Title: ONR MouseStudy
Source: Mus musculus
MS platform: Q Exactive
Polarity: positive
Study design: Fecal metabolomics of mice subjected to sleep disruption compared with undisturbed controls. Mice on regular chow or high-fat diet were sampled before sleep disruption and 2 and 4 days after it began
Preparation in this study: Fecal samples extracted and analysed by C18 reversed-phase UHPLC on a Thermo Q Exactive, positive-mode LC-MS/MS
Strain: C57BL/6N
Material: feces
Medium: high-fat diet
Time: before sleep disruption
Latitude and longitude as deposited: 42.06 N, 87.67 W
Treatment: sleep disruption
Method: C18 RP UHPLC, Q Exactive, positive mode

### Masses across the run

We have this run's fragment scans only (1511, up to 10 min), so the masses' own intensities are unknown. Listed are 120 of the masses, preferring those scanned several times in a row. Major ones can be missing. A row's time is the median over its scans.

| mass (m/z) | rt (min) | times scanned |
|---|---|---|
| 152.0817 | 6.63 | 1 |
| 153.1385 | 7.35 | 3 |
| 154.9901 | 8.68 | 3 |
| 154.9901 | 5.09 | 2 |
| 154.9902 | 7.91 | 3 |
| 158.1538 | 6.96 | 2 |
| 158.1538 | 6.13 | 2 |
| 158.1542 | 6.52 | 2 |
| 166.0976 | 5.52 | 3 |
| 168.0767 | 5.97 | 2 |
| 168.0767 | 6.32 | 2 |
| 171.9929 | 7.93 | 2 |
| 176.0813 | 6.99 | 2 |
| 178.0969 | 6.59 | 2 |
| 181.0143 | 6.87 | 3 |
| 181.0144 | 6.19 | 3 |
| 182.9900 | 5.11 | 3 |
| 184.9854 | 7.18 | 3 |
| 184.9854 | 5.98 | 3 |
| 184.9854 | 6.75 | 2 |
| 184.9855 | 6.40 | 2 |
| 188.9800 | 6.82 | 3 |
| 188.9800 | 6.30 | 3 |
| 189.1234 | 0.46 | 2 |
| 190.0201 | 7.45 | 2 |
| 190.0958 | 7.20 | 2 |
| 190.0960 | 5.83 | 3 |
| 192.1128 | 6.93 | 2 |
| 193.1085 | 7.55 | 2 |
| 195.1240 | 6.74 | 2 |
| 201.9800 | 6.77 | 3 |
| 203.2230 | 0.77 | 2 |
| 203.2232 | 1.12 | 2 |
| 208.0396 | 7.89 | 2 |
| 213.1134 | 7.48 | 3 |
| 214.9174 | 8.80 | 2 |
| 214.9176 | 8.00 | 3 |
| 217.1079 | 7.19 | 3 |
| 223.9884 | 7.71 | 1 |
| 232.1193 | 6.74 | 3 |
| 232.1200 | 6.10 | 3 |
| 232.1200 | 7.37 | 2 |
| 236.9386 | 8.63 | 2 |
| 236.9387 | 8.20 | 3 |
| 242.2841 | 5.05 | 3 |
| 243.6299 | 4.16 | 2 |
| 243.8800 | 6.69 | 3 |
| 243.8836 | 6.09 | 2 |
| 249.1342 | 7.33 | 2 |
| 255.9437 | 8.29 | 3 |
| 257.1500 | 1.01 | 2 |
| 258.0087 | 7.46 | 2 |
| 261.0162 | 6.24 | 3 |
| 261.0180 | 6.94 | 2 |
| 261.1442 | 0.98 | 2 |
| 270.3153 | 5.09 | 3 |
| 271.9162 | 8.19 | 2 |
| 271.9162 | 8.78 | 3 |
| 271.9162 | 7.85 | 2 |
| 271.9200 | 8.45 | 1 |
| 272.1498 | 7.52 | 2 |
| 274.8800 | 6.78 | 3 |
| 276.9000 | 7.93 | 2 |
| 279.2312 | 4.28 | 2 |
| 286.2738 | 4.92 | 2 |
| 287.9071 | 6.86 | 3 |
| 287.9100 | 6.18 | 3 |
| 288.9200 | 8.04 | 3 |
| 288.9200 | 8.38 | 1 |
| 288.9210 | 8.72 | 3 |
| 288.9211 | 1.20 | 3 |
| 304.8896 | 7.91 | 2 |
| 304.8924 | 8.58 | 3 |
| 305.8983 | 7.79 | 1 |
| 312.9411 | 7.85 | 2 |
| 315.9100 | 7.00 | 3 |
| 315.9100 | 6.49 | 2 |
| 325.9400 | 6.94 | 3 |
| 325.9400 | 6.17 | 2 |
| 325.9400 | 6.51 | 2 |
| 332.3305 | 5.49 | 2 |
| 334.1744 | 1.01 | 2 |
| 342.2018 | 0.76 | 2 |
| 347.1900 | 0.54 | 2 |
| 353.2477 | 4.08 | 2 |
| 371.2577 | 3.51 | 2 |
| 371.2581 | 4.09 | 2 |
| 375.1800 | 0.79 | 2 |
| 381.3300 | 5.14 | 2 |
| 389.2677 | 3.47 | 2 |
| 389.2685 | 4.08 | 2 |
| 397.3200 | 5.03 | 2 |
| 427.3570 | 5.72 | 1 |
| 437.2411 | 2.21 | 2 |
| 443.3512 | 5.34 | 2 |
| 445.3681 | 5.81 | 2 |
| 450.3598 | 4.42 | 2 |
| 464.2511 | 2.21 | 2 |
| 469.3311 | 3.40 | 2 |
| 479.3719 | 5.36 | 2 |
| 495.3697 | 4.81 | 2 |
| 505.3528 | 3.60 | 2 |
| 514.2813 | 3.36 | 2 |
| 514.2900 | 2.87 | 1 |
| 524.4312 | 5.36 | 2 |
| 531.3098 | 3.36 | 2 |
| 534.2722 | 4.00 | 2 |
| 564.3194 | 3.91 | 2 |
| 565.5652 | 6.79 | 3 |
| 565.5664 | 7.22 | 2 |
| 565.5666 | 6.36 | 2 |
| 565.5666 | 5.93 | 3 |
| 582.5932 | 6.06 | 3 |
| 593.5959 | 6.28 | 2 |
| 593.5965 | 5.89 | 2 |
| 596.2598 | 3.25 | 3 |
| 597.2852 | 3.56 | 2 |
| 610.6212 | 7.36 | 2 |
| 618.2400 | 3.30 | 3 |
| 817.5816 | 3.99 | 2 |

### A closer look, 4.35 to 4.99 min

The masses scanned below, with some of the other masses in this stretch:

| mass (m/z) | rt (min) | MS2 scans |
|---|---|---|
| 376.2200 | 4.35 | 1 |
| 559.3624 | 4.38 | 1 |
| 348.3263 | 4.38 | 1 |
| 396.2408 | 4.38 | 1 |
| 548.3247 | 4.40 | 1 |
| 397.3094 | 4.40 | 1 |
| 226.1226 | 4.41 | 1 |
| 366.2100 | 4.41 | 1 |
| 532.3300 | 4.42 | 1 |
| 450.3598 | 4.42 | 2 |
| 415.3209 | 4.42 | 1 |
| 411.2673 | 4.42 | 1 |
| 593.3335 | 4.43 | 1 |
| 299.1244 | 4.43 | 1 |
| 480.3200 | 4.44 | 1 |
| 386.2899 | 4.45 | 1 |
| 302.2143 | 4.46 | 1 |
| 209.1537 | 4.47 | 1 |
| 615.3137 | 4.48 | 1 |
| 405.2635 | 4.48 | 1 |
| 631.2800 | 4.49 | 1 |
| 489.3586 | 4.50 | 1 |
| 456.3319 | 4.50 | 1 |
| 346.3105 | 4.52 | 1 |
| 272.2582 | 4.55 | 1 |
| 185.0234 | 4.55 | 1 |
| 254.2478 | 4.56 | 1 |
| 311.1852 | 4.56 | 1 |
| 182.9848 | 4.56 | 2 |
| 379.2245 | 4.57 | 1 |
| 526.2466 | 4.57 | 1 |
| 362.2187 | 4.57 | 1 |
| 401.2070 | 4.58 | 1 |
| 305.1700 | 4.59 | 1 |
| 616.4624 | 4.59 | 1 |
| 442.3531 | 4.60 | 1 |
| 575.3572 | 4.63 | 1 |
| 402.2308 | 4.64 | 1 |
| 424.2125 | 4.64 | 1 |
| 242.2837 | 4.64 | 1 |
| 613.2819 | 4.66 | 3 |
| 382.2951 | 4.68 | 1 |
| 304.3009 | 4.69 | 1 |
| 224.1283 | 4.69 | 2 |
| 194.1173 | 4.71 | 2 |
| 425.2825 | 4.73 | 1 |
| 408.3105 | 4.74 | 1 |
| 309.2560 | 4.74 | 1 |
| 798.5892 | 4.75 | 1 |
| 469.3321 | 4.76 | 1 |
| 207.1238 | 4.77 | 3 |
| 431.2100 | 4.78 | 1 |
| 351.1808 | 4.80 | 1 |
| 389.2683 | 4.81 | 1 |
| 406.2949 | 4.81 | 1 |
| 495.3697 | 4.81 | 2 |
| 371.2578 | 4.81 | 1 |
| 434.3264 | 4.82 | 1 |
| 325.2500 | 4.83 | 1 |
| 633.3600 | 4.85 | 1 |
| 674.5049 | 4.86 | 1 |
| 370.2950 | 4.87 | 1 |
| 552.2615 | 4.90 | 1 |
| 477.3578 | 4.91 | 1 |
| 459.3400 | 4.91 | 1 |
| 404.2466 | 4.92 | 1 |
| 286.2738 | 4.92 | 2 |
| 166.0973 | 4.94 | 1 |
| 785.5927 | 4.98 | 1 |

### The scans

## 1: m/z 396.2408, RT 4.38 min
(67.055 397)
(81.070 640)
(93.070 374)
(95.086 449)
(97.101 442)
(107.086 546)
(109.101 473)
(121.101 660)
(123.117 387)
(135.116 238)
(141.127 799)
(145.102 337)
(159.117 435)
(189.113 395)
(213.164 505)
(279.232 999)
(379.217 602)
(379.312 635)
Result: Best ion formula, uncertain: C18H38NO6S+. Confidence 0.65.
Chance of each structure for C18H34O6S [M+NH4]+:
CCCCCCCCC(=O)C(CCCCCCCC(=O)O)S(=O)(=O)O (in silico) 0.12
8-(3-octyloxiran-2-yl)-8-sulfooctanoic acid, CCCCCCCCC1OC1C(CCCCCCC(=O)O)S(=O)(=O)O 0.07
9-(3-heptyloxiran-2-yl)-9-sulfononanoic acid, CCCCCCCC1OC1C(CCCCCCCC(=O)O)S(=O)(=O)O 0.04
something else 0.77

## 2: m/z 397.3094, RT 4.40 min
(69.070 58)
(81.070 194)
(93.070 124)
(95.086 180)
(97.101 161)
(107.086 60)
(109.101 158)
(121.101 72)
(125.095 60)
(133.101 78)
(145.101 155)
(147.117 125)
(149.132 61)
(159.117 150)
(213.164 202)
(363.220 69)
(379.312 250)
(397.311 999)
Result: Ion formula C27H41O2+; adduct and structure open. Confidence 0.97.

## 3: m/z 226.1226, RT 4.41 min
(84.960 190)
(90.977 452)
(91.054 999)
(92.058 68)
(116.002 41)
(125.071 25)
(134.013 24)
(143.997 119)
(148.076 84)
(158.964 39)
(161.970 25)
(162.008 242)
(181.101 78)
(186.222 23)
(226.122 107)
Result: Best ion formula, uncertain: C15H16NO+.

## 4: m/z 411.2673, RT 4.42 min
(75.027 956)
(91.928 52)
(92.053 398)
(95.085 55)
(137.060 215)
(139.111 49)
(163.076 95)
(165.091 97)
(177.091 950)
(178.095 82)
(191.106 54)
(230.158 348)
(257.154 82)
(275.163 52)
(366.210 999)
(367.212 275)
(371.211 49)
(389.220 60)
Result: Candidate ion formulas, none certain: C22H39N2O3S+, score 0.42. Neutral losses: C2H7N to 366.210. Low-mass fragments fit 95.085 C7H11+.

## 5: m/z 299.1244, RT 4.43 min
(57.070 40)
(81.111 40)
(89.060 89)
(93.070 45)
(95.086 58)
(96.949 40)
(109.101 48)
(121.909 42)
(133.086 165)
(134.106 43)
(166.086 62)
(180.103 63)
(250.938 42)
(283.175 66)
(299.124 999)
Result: Low-mass fragments fit 109.101 C8H13+, 95.086 C7H11+, 93.070 C7H9+, 89.060 C4H9O2+, 57.070 C4H9+. Possible markers: 89.060 (polyethylene glycol unit).

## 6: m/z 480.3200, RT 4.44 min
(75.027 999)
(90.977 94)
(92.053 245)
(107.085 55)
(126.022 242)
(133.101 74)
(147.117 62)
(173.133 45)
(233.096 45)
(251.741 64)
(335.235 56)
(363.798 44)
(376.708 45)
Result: Low-mass fragments fit 147.117 C11H15+, 133.101 C10H13+, 107.085 C8H11+.

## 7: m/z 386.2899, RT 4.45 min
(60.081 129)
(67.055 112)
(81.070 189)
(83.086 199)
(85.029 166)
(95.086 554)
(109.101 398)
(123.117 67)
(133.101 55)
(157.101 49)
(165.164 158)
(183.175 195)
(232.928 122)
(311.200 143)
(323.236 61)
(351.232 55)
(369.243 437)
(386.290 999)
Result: Best ion formula, uncertain: C21H40NO5+. Confidence 0.76.

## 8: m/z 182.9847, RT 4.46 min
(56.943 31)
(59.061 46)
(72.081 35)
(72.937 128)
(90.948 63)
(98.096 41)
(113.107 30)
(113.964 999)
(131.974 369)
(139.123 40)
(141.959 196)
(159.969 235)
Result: Reads as inorganic or metal-containing ion. Confidence 0.80.

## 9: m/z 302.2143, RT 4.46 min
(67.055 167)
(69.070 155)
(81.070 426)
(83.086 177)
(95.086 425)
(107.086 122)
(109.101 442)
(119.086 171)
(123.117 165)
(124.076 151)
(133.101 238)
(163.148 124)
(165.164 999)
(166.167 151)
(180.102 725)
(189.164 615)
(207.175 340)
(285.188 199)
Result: Best ion formula, uncertain: C16H32NO2S+. This scan alone may not settle the call. Confidence 0.76.

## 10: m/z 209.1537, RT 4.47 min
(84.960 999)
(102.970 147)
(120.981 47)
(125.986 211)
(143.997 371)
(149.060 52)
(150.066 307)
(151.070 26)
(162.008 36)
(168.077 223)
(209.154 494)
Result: Best ion formula, uncertain: C13H21O2+. This spectrum alone may not be enough to confirm it. Much of the strong signal is not assigned to this ion.

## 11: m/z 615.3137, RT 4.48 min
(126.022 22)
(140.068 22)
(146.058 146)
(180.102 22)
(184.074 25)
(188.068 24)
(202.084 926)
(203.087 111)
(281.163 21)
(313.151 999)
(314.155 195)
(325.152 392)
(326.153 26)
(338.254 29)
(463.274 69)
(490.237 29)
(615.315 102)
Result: [M+Na]+ of C33H44N4O6, probably Urobilinogen, CCC1=C(C)C(Cc2[nH]c(Cc3[nH]c(CC4NC(=O)C(C)=C4CC)c(C)c3CCC(=O)O)c(CCC(=O)O)c2C)NC1=O. Confidence 0.72. Likely class: Tetrapyrroles and derivatives.
Chance of each structure for C33H44N4O6 [M+Na]+:
Urobilinogen, CCC1=C(C)C(Cc2[nH]c(Cc3[nH]c(CC4NC(=O)C(C)=C4CC)c(C)c3CCC(=O)O)c(CCC(=O)O)c2C)NC1=O 0.72
CCC1=C(C)C(Cc2[nH]c(Cc3[nH]c(CC4NC(=O)C(CC)=C4C)c(C)c3CCC(=O)O)c(CCC(=O)O)c2C)NC1=O 0.08
something else 0.20

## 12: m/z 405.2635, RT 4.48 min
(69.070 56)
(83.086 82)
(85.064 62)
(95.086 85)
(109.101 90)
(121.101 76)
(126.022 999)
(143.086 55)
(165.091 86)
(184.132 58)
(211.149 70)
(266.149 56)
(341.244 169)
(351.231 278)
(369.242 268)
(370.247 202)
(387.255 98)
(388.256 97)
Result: Best ion formula, uncertain: C24H37O5+. Much of the strong signal is not assigned to this ion.

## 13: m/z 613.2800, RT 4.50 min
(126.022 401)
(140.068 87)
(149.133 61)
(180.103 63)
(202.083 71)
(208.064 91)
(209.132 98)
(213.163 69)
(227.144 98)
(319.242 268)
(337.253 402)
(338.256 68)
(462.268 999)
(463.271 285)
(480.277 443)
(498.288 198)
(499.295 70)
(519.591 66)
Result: Tentatively 3-Sulfocholyltaurine, CC(CCC(=O)NCCS(=O)(=O)O)C1CCC2C3C(O)CC4CC(OS(=O)(=O)O)CCC4(C)C3CC(O)C12C or a related isomer (C26H45NO10S2, [M+NH4]+). Confidence 0.52. Likely class: Steroids and steroid derivatives.
Chance of each structure for C26H45NO10S2 [M+NH4]+:
3-Sulfocholyltaurine, CC(CCC(=O)NCCS(=O)(=O)O)C1CCC2C3C(O)CC4CC(OS(=O)(=O)O)CCC4(C)C3CC(O)C12C 0.28
CC(CCC(=O)NCCS(=O)(=O)O)C1CCC2C3C(OS(=O)(=O)O)CC4CC(O)CCC4(C)C3CC(O)C12C 0.14
CC(CCC(=O)NCCS(=O)(=O)O)C1CCC2C3C(O)CC4CC(O)CCC4(C)C3CC(OS(=O)(=O)O)C12C (in silico) 0.03
something else 0.55

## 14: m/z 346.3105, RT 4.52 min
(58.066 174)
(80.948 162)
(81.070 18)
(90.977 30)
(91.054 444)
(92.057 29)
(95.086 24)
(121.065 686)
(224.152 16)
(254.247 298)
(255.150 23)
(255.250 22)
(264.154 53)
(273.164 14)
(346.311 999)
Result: Likely CC(=O)CCCCCCCCCCCC[N+](C)(C)Cc1ccccc1 or a close isomer (C23H40NO, [M]+). Confidence 0.76. Likely class: Benzene and substituted derivatives.

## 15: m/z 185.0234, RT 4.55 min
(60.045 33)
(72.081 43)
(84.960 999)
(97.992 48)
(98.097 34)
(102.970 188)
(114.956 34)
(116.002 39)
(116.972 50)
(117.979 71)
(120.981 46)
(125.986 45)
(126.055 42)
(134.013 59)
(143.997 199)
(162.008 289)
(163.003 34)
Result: Reads as calcium adduct ion (CaC5H9N2O3+). Confidence 0.93.

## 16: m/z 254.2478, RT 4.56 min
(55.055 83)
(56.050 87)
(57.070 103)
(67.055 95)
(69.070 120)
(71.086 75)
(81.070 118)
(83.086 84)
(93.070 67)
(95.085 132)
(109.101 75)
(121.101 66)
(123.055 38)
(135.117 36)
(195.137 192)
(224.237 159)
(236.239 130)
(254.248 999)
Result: Ion formula C16H32NO+; adduct and structure open. Confidence 1.00.

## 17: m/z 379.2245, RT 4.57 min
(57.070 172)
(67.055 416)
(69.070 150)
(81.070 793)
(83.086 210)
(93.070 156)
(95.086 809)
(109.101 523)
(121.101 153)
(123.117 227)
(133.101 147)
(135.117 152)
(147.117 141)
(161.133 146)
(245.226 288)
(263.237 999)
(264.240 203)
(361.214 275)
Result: C18H36O6P+; most likely C18H35O6P as [M+H]+. No structure assigned. Another ion of the same compound would help confirm this. Confidence 0.84.

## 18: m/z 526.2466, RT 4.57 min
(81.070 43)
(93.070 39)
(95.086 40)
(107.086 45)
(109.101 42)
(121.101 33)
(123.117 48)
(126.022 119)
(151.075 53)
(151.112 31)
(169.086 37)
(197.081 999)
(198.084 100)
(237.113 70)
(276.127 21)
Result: Best ion formula, uncertain: C26H40NO8S+. This scan alone may not settle the call. Confidence 0.73.
Chance of each structure for C26H39NO8S [M+H]+:
COc1c(O)c(C)c(CC=C(C)CCC=C(C)CCC=C(C)C(=O)NCCS(=O)(=O)O)c(O)c1OC (in silico) 0.10
something else 0.90

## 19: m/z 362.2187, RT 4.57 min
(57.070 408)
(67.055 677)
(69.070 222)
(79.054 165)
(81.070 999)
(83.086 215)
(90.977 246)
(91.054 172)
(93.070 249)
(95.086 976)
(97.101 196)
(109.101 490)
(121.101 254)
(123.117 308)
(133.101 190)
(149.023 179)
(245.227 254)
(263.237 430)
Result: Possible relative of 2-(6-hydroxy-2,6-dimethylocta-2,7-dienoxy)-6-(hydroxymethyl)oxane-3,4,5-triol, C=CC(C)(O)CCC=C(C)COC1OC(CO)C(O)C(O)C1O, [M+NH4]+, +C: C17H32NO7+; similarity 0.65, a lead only. Candidate ion formulas, none certain: C18H36NO2S2+, score 0.15. Low-mass fragments fit 109.101 C8H13+, 95.086 C7H11+, 81.070 C6H9+, 67.055 C5H7+, 57.070 C4H9+.

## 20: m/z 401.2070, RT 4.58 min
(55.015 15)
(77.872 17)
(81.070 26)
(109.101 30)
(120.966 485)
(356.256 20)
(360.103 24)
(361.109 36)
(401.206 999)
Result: Elutes with scan 17, and the two masses fit one molecule, C18H35O6P, as [M+H]+ there and [M+Na]+ here. The ion is then C18H35NaO6P+.

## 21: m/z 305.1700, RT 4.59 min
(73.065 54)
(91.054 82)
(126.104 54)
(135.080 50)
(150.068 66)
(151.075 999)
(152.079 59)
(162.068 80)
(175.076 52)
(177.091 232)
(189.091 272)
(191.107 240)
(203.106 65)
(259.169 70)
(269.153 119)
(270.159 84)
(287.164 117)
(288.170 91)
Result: Candidate ion formulas, none certain: C13H25N2O6+, score 0.09. Low-mass fragments fit 91.054 C7H7+, 73.065 C4H9O+.

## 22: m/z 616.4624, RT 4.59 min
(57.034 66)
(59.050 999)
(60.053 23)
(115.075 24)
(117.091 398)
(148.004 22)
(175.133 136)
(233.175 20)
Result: [M+NH4]+ of C30H62O11, probably PPG (10), CC(O)COC(C)COC(C)COC(C)COC(C)COC(C)COC(C)COC(C)COC(C)COC(C)CO. Confidence 0.81. Likely class: Organooxygen compounds.
Chance of each structure for C30H62O11 [M+NH4]+:
PPG (10), CC(O)COC(C)COC(C)COC(C)COC(C)COC(C)COC(C)COC(C)COC(C)COC(C)CO 0.81
CC(O)COC(C)COC(C)COC(C)COC(C)COCC(C)OCC(C)OCC(C)OCC(C)OCC(C)O 0.06
something else 0.13

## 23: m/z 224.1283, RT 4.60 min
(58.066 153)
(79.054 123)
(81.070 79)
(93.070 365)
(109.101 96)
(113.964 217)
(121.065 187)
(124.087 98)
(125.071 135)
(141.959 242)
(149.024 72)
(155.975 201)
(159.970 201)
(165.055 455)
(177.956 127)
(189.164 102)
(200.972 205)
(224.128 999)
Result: Best ion formula, uncertain: C12H18NO3+.

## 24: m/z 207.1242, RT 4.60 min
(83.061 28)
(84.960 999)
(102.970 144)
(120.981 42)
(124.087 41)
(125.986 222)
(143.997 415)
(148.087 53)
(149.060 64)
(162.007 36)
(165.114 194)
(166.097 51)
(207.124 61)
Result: Best ion formula, uncertain: C10H15N4O+. This spectrum alone may not be enough to confirm it. Much of the strong signal is not assigned to this ion.

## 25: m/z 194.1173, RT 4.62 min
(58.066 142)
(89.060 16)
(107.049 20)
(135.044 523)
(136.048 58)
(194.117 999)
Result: C11H16NO2+; most likely C11H16NO2 as [M]+. No structure assigned. Confidence 0.87.
Chance of each structure for C11H16NO2 [M]+:
(4-carboxyphenyl)methyl-trimethylazanium, C[N+](C)(C)Cc1ccc(C(=O)O)cc1 0.56
(3-carboxyphenyl)methyl-trimethylazanium, C[N+](C)(C)Cc1cccc(C(=O)O)c1 0.06
something else 0.38

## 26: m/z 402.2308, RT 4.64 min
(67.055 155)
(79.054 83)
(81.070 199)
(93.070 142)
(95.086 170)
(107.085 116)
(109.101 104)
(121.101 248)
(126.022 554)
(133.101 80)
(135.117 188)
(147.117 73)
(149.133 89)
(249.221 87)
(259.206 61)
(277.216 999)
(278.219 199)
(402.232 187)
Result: Tentatively the lipid FA 18:3;O amide of taurine (C20H35NO5S, [M+H]+). Confidence 0.62.

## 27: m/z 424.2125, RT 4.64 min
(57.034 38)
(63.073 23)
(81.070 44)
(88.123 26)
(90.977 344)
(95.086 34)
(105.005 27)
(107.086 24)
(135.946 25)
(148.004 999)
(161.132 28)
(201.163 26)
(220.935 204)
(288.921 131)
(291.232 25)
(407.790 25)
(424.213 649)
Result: Comes out with scan 26, and the two masses fit one molecule, C20H35NO5S, as [M+H]+ there and [M+Na]+ here. So this ion is probably C20H35NNaO5S+.

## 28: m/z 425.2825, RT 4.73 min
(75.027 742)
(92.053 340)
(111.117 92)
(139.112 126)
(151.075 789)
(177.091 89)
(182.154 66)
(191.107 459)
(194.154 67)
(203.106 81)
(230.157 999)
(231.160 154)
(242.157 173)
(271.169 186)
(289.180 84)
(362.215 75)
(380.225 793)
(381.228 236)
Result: Candidate ion formulas, none certain: C23H41N2O3S+, score 0.30. Neutral losses: C2H7N to 380.225. Low-mass fragments fit 139.112 C9H15O+, 111.117 C8H15+.

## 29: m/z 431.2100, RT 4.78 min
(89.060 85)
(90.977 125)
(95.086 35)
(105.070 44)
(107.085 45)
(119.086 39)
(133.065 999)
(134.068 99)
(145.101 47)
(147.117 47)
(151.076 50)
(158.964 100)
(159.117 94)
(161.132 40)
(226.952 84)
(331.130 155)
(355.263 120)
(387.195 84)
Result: Low-mass fragments fit 159.117 C12H15+, 151.076 C9H11O2+, 89.060 C4H9O2+.

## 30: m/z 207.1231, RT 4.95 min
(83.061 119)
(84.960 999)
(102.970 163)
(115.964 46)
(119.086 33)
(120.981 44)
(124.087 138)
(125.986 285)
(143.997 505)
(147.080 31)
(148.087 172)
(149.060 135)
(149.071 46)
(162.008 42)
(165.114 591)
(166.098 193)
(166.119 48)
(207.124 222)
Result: Best ion formula, uncertain: C10H15N4O+. This scan alone may not settle the call. Much of the strong signal is not assigned to this ion.

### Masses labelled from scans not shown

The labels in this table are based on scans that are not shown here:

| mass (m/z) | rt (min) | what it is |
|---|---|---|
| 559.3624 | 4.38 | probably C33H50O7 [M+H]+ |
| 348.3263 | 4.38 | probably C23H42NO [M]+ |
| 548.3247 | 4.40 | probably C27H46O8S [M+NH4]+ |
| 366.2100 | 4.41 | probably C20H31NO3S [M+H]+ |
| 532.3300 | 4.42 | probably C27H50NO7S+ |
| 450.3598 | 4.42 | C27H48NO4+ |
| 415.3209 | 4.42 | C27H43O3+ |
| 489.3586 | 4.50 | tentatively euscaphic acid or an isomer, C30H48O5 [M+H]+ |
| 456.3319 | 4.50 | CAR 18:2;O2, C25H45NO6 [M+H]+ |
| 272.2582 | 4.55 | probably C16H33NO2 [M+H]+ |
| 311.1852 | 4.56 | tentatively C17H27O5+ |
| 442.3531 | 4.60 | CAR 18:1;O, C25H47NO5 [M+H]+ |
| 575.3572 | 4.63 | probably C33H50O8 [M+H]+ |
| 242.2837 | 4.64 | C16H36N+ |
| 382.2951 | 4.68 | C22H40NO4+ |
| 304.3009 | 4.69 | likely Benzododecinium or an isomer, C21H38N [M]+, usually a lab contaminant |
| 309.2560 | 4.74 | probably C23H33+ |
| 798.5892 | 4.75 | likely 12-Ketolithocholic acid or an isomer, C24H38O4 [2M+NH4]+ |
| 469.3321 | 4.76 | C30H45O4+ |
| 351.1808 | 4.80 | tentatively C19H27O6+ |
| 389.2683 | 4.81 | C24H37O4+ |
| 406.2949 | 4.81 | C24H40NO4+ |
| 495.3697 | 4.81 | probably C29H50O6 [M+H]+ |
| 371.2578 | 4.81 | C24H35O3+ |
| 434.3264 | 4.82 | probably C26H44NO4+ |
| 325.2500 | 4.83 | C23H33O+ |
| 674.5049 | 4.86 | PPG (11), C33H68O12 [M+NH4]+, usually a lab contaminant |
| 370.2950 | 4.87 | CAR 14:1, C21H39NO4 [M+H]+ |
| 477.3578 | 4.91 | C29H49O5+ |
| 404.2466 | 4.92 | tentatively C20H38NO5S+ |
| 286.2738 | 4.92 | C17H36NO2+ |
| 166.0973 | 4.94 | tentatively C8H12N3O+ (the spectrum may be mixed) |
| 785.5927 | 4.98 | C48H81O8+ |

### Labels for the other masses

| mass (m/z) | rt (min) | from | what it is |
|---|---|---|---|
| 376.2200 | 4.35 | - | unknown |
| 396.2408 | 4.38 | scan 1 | tentatively C18H38NO6S+ |
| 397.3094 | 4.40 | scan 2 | C27H41O2+ |
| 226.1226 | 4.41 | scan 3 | tentatively C15H16NO+ |
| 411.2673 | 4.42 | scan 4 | unknown |
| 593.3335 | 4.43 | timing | probably [M+H]+ of the molecule that gives 615.3137 (likely Urobilinogen) |
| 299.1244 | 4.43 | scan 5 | unknown |
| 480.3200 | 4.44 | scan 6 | unknown |
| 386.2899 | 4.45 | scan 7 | tentatively C21H40NO5+ |
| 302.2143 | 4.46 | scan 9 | tentatively C16H32NO2S+ |
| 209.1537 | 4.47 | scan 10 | tentatively C13H21O2+ (the spectrum may be mixed) |
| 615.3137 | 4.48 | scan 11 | likely Urobilinogen, C33H44N4O6 [M+Na]+ |
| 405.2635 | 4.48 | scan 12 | tentatively C24H37O5+ (the spectrum may be mixed) |
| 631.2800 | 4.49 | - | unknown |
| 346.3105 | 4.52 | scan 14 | likely CC(=O)CCCCCCCCCCCC[N+](C)(C)Cc1ccccc1 or an isomer, C23H40NO [M]+, usually a lab contaminant |
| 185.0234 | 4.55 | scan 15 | probably a calcium adduct ion |
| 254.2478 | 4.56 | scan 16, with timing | probably [M+H-H2O]+ of the molecule that gives 272.2582 (C16H33NO2) |
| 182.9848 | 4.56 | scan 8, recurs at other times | probably an inorganic or metal-containing ion (perhaps background, or a peak's tail) |
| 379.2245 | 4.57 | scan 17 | probably C18H35O6P [M+H]+ |
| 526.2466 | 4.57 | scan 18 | tentatively C26H40NO8S+ |
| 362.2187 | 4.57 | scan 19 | unknown |
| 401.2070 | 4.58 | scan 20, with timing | probably [M+Na]+ of the molecule that gives 379.2245 (C18H35O6P) |
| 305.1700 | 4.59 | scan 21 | unknown |
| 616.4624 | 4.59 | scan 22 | likely PPG (10), C30H62O11 [M+NH4]+, usually a lab contaminant |
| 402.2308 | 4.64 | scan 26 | tentatively FA 18:3;O amide of taurine, C20H35NO5S [M+H]+ |
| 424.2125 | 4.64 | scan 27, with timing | probably [M+Na]+ of the molecule that gives 402.2308 (tentatively FA 18:3;O amide of taurine) |
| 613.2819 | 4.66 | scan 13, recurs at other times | tentatively 3-Sulfocholyltaurine or an isomer, C26H45NO10S2 [M+NH4]+ (perhaps background, or a peak's tail) |
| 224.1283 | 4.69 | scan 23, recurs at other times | tentatively C12H18NO3+ (perhaps background, or a peak's tail) |
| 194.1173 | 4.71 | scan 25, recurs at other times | probably C11H16NO2 [M]+ (perhaps background, or a peak's tail) |
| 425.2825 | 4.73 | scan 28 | unknown |
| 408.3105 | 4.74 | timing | probably [M+NH4]+ of the molecule that gives 798.5892 (likely 12-Ketolithocholic acid or an isomer) |
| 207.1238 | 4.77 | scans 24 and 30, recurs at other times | tentatively C10H15N4O+ (the spectrum may be mixed) (perhaps background, or a peak's tail) |
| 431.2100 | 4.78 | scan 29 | unknown |
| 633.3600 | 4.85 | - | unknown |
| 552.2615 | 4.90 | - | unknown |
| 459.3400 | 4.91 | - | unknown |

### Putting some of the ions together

- At 4.48 min, 2 masses probably come from one molecule, likely Urobilinogen (C33H44N4O6): 615.3137 [M+Na]+ and 593.3335 [M+H]+.
- At 4.55 min, 2 masses probably come from one molecule, C16H33NO2: 272.2582 [M+H]+ and 254.2478 [M+H-H2O]+.
- At 4.57 min, 2 masses probably come from one molecule, C18H35O6P: 379.2245 [M+H]+ and 401.2070 [M+Na]+.
- At 4.64 min, 2 masses probably come from one molecule, tentatively FA 18:3;O amide of taurine (C20H35NO5S): 402.2308 [M+H]+ and 424.2125 [M+Na]+.
- At 4.75 min, 2 masses probably come from one molecule, likely 12-Ketolithocholic acid or an isomer (C24H38O4): 798.5892 [2M+NH4]+ and 408.3105 [M+NH4]+.